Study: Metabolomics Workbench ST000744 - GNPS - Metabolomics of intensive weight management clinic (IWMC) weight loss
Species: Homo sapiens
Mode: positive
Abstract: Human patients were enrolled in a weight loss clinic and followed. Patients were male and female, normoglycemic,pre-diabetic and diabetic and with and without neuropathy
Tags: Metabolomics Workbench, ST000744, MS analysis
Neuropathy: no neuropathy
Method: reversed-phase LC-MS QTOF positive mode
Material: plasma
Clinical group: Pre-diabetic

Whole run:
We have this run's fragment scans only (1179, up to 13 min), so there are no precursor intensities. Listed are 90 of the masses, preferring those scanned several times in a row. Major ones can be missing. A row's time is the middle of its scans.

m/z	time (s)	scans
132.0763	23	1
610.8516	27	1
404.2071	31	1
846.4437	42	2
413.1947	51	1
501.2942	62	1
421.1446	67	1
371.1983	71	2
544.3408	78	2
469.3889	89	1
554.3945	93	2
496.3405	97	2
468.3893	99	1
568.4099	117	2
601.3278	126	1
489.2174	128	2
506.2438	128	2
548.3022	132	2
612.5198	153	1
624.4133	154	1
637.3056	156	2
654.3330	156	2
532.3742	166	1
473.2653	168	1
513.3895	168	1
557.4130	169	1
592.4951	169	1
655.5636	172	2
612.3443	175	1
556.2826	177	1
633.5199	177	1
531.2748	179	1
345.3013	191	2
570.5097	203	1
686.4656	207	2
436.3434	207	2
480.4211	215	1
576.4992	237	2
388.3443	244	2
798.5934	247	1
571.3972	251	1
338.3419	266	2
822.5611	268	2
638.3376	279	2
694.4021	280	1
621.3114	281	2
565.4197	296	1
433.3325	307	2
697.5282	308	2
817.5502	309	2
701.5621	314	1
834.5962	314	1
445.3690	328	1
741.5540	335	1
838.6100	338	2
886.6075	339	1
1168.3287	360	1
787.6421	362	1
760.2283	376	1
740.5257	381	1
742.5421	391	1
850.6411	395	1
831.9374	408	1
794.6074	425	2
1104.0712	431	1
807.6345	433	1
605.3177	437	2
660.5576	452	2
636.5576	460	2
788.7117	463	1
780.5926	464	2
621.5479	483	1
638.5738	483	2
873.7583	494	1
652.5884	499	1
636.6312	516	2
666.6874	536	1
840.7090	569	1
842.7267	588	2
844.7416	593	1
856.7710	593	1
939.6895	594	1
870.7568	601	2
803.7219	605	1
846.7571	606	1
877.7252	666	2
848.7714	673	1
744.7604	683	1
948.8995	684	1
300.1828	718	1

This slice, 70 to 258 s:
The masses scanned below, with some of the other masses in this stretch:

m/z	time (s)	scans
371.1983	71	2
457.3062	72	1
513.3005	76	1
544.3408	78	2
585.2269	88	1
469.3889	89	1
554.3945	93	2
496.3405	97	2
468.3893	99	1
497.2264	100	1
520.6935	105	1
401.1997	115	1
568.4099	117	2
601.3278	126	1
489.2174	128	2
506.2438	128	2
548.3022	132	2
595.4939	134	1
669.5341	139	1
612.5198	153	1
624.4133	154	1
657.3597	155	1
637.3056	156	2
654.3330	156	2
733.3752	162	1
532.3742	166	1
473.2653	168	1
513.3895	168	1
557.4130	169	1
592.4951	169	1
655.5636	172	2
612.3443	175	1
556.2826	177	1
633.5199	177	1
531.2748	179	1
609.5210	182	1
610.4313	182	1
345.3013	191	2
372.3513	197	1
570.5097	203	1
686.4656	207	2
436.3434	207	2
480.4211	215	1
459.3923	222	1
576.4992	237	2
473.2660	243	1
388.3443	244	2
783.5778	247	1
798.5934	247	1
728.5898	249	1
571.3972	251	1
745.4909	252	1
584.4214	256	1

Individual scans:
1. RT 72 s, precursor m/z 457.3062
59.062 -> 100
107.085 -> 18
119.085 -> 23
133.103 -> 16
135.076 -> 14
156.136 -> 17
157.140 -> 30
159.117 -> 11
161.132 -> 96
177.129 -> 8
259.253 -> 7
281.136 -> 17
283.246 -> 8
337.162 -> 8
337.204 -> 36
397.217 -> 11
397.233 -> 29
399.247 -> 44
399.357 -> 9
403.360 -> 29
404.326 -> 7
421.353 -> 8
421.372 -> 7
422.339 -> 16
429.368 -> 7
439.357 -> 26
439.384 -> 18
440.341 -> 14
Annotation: Fragments with one fitting formula: 161.132 C12H17+, 159.117 C12H15+, 119.085 C9H11+, 107.085 C8H11+.

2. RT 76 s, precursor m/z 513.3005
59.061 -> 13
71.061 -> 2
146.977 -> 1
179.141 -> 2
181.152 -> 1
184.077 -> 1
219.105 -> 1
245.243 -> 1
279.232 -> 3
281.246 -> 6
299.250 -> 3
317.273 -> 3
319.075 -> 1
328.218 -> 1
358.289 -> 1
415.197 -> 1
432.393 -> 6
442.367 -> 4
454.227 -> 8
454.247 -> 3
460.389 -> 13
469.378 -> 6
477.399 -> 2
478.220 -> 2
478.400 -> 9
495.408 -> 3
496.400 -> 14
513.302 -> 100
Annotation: Precursor loses C3H9N to 454.227. Fragments with one fitting formula: 71.061 C3H7N2+.

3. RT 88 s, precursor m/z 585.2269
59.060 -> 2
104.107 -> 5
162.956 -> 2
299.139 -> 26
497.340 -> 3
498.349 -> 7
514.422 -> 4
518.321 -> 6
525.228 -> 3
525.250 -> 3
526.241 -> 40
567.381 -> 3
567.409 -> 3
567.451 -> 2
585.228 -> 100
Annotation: Fragments with one fitting formula: 104.107 C5H14NO+, 59.060 C2H7N2+.

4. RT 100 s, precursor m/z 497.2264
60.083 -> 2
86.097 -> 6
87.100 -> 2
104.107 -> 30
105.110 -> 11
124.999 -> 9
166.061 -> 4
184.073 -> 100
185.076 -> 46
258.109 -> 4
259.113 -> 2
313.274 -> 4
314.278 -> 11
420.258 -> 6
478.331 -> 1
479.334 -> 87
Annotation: Fragments with one fitting formula: 104.107 C5H14NO+, 86.097 C5H12N+. Possible markers: 104.107 (choline).

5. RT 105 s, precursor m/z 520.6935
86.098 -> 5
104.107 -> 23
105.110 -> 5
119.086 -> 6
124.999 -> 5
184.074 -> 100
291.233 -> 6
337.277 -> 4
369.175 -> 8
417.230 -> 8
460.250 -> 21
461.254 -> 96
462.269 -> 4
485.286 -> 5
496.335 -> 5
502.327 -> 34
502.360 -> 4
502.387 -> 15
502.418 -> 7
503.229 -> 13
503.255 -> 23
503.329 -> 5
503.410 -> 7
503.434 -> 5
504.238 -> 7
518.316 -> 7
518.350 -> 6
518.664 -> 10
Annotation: Fragments with one fitting formula: 119.086 C9H11+, 104.107 C5H14NO+. Possible markers: 104.107 (choline).

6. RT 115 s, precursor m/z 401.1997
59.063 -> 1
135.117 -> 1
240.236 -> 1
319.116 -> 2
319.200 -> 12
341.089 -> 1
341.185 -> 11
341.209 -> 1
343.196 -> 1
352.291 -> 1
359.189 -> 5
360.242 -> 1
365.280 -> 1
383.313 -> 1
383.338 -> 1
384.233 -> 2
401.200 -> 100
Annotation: Precursor loses C2H2O to 359.189. Fragments with one fitting formula: 135.117 C10H15+.

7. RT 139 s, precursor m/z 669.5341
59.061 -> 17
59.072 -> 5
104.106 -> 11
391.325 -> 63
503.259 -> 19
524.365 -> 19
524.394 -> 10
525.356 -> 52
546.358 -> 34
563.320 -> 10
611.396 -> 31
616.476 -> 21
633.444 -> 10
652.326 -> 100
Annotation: Fragments with one fitting formula: 104.106 C5H14NO+, 59.061 C2H7N2+.

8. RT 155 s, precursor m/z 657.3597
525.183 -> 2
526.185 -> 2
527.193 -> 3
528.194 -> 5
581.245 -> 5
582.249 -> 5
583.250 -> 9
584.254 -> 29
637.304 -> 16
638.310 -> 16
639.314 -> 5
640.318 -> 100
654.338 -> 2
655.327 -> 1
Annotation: Ranked ion formulas (unconfirmed): C44H49O5+ 0.15.

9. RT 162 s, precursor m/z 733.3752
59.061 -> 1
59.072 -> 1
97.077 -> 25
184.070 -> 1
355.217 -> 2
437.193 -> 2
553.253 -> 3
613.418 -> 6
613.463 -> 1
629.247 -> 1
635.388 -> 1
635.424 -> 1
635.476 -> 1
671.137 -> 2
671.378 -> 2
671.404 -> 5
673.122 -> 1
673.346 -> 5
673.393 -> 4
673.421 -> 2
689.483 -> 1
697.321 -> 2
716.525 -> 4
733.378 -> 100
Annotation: Fragments with one fitting formula: 97.077 C5H9N2+, 59.061 C2H7N2+.

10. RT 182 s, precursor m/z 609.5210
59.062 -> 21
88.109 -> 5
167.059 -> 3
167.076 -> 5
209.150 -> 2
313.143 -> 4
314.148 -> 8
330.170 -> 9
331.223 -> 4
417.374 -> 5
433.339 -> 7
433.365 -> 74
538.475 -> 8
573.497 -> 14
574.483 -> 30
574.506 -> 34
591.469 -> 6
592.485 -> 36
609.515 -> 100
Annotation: Precursor loses H2O + NH3 to 574.483, 2 H2O to 573.497.

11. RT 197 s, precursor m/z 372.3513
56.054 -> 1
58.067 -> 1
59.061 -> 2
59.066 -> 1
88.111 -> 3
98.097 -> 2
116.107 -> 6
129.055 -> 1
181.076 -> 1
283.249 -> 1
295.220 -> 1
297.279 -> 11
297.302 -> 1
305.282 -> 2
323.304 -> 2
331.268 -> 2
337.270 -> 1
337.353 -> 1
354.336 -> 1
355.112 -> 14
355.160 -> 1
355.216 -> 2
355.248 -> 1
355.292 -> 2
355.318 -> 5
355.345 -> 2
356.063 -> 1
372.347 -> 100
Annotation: Fragments with one fitting formula: 129.055 C6H9O3+, 98.097 C6H12N+, 88.111 C5H14N+, 59.061 C2H7N2+.

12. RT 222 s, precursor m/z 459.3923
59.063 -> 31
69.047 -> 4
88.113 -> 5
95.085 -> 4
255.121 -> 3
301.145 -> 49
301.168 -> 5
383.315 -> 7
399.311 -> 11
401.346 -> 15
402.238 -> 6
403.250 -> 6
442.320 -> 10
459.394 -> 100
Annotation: Fragments with one fitting formula: 95.085 C7H11+, 88.113 C5H14N+.

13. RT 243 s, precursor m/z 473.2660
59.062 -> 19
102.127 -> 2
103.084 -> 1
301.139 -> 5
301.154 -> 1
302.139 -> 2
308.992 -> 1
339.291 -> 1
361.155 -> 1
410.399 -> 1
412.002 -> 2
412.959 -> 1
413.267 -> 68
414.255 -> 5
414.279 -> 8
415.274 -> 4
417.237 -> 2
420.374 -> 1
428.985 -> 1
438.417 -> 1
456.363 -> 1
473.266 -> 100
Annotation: Ranked ion formulas (unconfirmed): C26H37N2O6+ 0.15.

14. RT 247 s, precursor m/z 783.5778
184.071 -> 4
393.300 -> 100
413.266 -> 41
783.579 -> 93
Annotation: C46H80NaO8+; most likely C46H80O8 as [M+Na]+. No structure assigned.
Assigned peaks: 393.300: C24H41O4+ | 783.579: precursor

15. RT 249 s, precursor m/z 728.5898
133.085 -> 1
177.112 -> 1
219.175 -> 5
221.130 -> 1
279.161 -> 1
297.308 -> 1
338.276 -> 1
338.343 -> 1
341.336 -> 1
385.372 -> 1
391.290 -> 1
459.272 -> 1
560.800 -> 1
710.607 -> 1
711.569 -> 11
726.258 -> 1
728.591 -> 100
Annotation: Ion formula probably C38H82NO11+. This spectrum alone may not be enough to confirm it.

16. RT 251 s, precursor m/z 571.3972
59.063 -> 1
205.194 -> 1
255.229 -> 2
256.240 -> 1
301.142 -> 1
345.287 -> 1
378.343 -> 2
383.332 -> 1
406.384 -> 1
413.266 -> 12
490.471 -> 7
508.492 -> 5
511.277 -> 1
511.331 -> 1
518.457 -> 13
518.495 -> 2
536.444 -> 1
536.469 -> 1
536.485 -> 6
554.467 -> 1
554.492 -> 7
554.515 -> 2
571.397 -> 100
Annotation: Ion formula probably C33H56NaO6+. This ion alone may not settle the call.

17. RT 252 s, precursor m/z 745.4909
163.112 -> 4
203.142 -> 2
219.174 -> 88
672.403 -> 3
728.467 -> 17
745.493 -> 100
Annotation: Tentatively CC(C)(C)c1cc(Cn2c(=O)n(Cc3cc(C(C)(C)C)c(O)c(C(C)(C)C)c3)c(=O)n(Cc3cc(C(C)(C)C)c(O)c(C(C)(C)C)c3)c2=O)ccc1O (C44H61N3O6, [M+NH4]+). Likely class: Benzene and substituted derivatives.
Ranked candidates for C44H61N3O6 [M+NH4]+: 67% CC(C)(C)c1cc(Cn2c(=O)n(Cc3cc(C(C)(C)C)c(O)c(C(C)(C)C)c3)c(=O)n(Cc3cc(C(C)(C)C)c(O)c(C(C)(C)C)c3)c2=O)ccc1O | 33% other
Assigned peaks: 163.112: C11H15O+ | 219.174: C15H23O+ | 728.467: C44H62N3O6+ loss of NH3 | 745.493: precursor

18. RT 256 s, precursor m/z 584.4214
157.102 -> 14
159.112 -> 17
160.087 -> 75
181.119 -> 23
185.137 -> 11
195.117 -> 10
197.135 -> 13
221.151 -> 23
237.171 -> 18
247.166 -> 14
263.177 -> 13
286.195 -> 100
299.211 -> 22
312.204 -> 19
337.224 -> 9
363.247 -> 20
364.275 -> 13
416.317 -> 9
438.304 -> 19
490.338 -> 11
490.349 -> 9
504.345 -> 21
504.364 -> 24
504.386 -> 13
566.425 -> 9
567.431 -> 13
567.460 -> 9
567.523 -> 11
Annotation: Unknown.

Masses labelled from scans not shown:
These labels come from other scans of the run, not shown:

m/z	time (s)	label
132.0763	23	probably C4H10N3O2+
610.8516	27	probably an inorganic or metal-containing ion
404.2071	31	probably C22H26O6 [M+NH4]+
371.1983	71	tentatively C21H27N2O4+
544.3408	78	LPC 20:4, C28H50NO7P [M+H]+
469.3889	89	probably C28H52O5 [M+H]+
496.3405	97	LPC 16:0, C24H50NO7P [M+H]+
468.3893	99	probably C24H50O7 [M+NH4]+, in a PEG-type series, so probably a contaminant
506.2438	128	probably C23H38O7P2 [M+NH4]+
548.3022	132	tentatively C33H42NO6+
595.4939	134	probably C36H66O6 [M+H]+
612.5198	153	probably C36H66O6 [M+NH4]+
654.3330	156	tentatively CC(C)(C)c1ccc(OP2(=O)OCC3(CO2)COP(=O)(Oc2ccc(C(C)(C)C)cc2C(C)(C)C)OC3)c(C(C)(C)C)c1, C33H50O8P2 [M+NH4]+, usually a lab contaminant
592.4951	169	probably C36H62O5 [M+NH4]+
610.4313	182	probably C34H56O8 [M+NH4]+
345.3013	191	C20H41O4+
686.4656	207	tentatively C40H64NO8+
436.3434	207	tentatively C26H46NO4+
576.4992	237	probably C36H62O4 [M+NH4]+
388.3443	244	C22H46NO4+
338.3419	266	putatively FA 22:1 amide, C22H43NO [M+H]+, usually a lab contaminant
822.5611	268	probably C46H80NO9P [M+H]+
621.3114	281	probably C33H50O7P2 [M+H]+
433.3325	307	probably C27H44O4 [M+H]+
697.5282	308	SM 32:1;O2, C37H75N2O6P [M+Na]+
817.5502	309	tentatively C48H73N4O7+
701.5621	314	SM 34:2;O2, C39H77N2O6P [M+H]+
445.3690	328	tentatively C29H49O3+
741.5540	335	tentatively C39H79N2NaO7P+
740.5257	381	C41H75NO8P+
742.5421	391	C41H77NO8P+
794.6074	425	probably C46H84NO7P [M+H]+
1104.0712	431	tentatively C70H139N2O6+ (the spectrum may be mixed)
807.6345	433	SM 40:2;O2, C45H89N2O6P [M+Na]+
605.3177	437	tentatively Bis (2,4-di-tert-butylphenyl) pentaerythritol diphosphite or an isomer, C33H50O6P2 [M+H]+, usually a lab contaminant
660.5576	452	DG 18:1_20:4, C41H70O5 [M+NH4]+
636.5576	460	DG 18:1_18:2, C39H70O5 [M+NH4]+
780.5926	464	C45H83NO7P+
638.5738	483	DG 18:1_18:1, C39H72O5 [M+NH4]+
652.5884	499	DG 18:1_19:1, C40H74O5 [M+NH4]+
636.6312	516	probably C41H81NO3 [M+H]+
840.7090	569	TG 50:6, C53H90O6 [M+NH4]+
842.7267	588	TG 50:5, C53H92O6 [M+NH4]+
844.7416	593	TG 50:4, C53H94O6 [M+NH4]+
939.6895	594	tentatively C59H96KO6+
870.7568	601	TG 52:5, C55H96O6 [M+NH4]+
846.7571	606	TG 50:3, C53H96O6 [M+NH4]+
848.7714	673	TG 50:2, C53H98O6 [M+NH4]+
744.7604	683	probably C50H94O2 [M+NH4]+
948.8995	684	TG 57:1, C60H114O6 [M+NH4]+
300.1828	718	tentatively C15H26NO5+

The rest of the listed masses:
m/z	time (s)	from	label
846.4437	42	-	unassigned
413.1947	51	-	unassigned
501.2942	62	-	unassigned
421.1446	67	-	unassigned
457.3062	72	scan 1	unassigned
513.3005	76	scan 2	unassigned
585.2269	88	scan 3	unassigned
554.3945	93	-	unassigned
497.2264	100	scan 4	unassigned
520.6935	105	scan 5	unassigned
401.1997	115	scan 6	unassigned
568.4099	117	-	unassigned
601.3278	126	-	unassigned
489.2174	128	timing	probably [M+H]+ of the molecule that gives 506.2438 (C23H38O7P2)
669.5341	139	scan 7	unassigned
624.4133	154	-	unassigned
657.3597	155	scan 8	unassigned
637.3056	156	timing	probably [M+H]+ of the molecule that gives 654.3330 (C33H50O8P2), usually a lab contaminant
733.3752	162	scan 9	unassigned
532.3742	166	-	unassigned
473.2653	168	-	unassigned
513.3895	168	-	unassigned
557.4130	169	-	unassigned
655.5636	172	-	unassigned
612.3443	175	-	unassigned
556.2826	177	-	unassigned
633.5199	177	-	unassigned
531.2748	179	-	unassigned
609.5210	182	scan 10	unassigned
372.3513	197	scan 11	unassigned
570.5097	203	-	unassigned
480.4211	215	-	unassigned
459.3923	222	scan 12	unassigned
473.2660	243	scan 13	unassigned
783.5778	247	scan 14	probably C46H80O8 [M+Na]+
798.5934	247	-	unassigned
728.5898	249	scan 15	tentatively C38H82NO11+
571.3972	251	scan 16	tentatively C33H56NaO6+
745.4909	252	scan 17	tentatively CC(C)(C)c1cc(Cn2c(=O)n(Cc3cc(C(C)(C)C)c(O)c(C(C)(C)C)c3)c(=O)n(Cc3cc(C(C)(C)C)c(O)c(C(C)(C)C)c3)c2=O)ccc1O, C44H61N3O6 [M+NH4]+, usually a lab contaminant
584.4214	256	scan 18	unassigned
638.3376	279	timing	probably [M+NH4]+ of the molecule that gives 621.3114 (C33H50O7P2)
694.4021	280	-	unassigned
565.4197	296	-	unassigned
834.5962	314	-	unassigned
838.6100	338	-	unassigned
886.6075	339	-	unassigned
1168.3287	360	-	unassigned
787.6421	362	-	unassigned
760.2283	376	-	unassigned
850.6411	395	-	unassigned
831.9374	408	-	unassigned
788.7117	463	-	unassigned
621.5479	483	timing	probably [M+H]+ of the molecule that gives 638.5738 (DG 18:1_18:1)
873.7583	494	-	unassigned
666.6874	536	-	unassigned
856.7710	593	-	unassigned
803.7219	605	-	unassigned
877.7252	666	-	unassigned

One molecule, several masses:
- At 128 s, 2 masses probably come from one molecule, C23H38O7P2: 506.2438 [M+NH4]+ and 489.2174 [M+H]+.
- At 156 s, 2 masses probably come from one molecule, tentatively CC(C)(C)c1ccc(OP2(=O)OCC3(CO2)COP(=O)(Oc2ccc(C(C)(C)C)cc2C(C)(C)C)OC3)c(C(C)(C)C)c1 (C33H50O8P2), usually a lab contaminant: 654.3330 [M+NH4]+ and 637.3056 [M+H]+.
- At 281 s, 2 masses probably come from one molecule, C33H50O7P2: 621.3114 [M+H]+ and 638.3376 [M+NH4]+.
- At 483 s, 2 masses probably come from one molecule, DG 18:1_18:1 (C39H72O5): 638.5738 [M+NH4]+ and 621.5479 [M+H]+.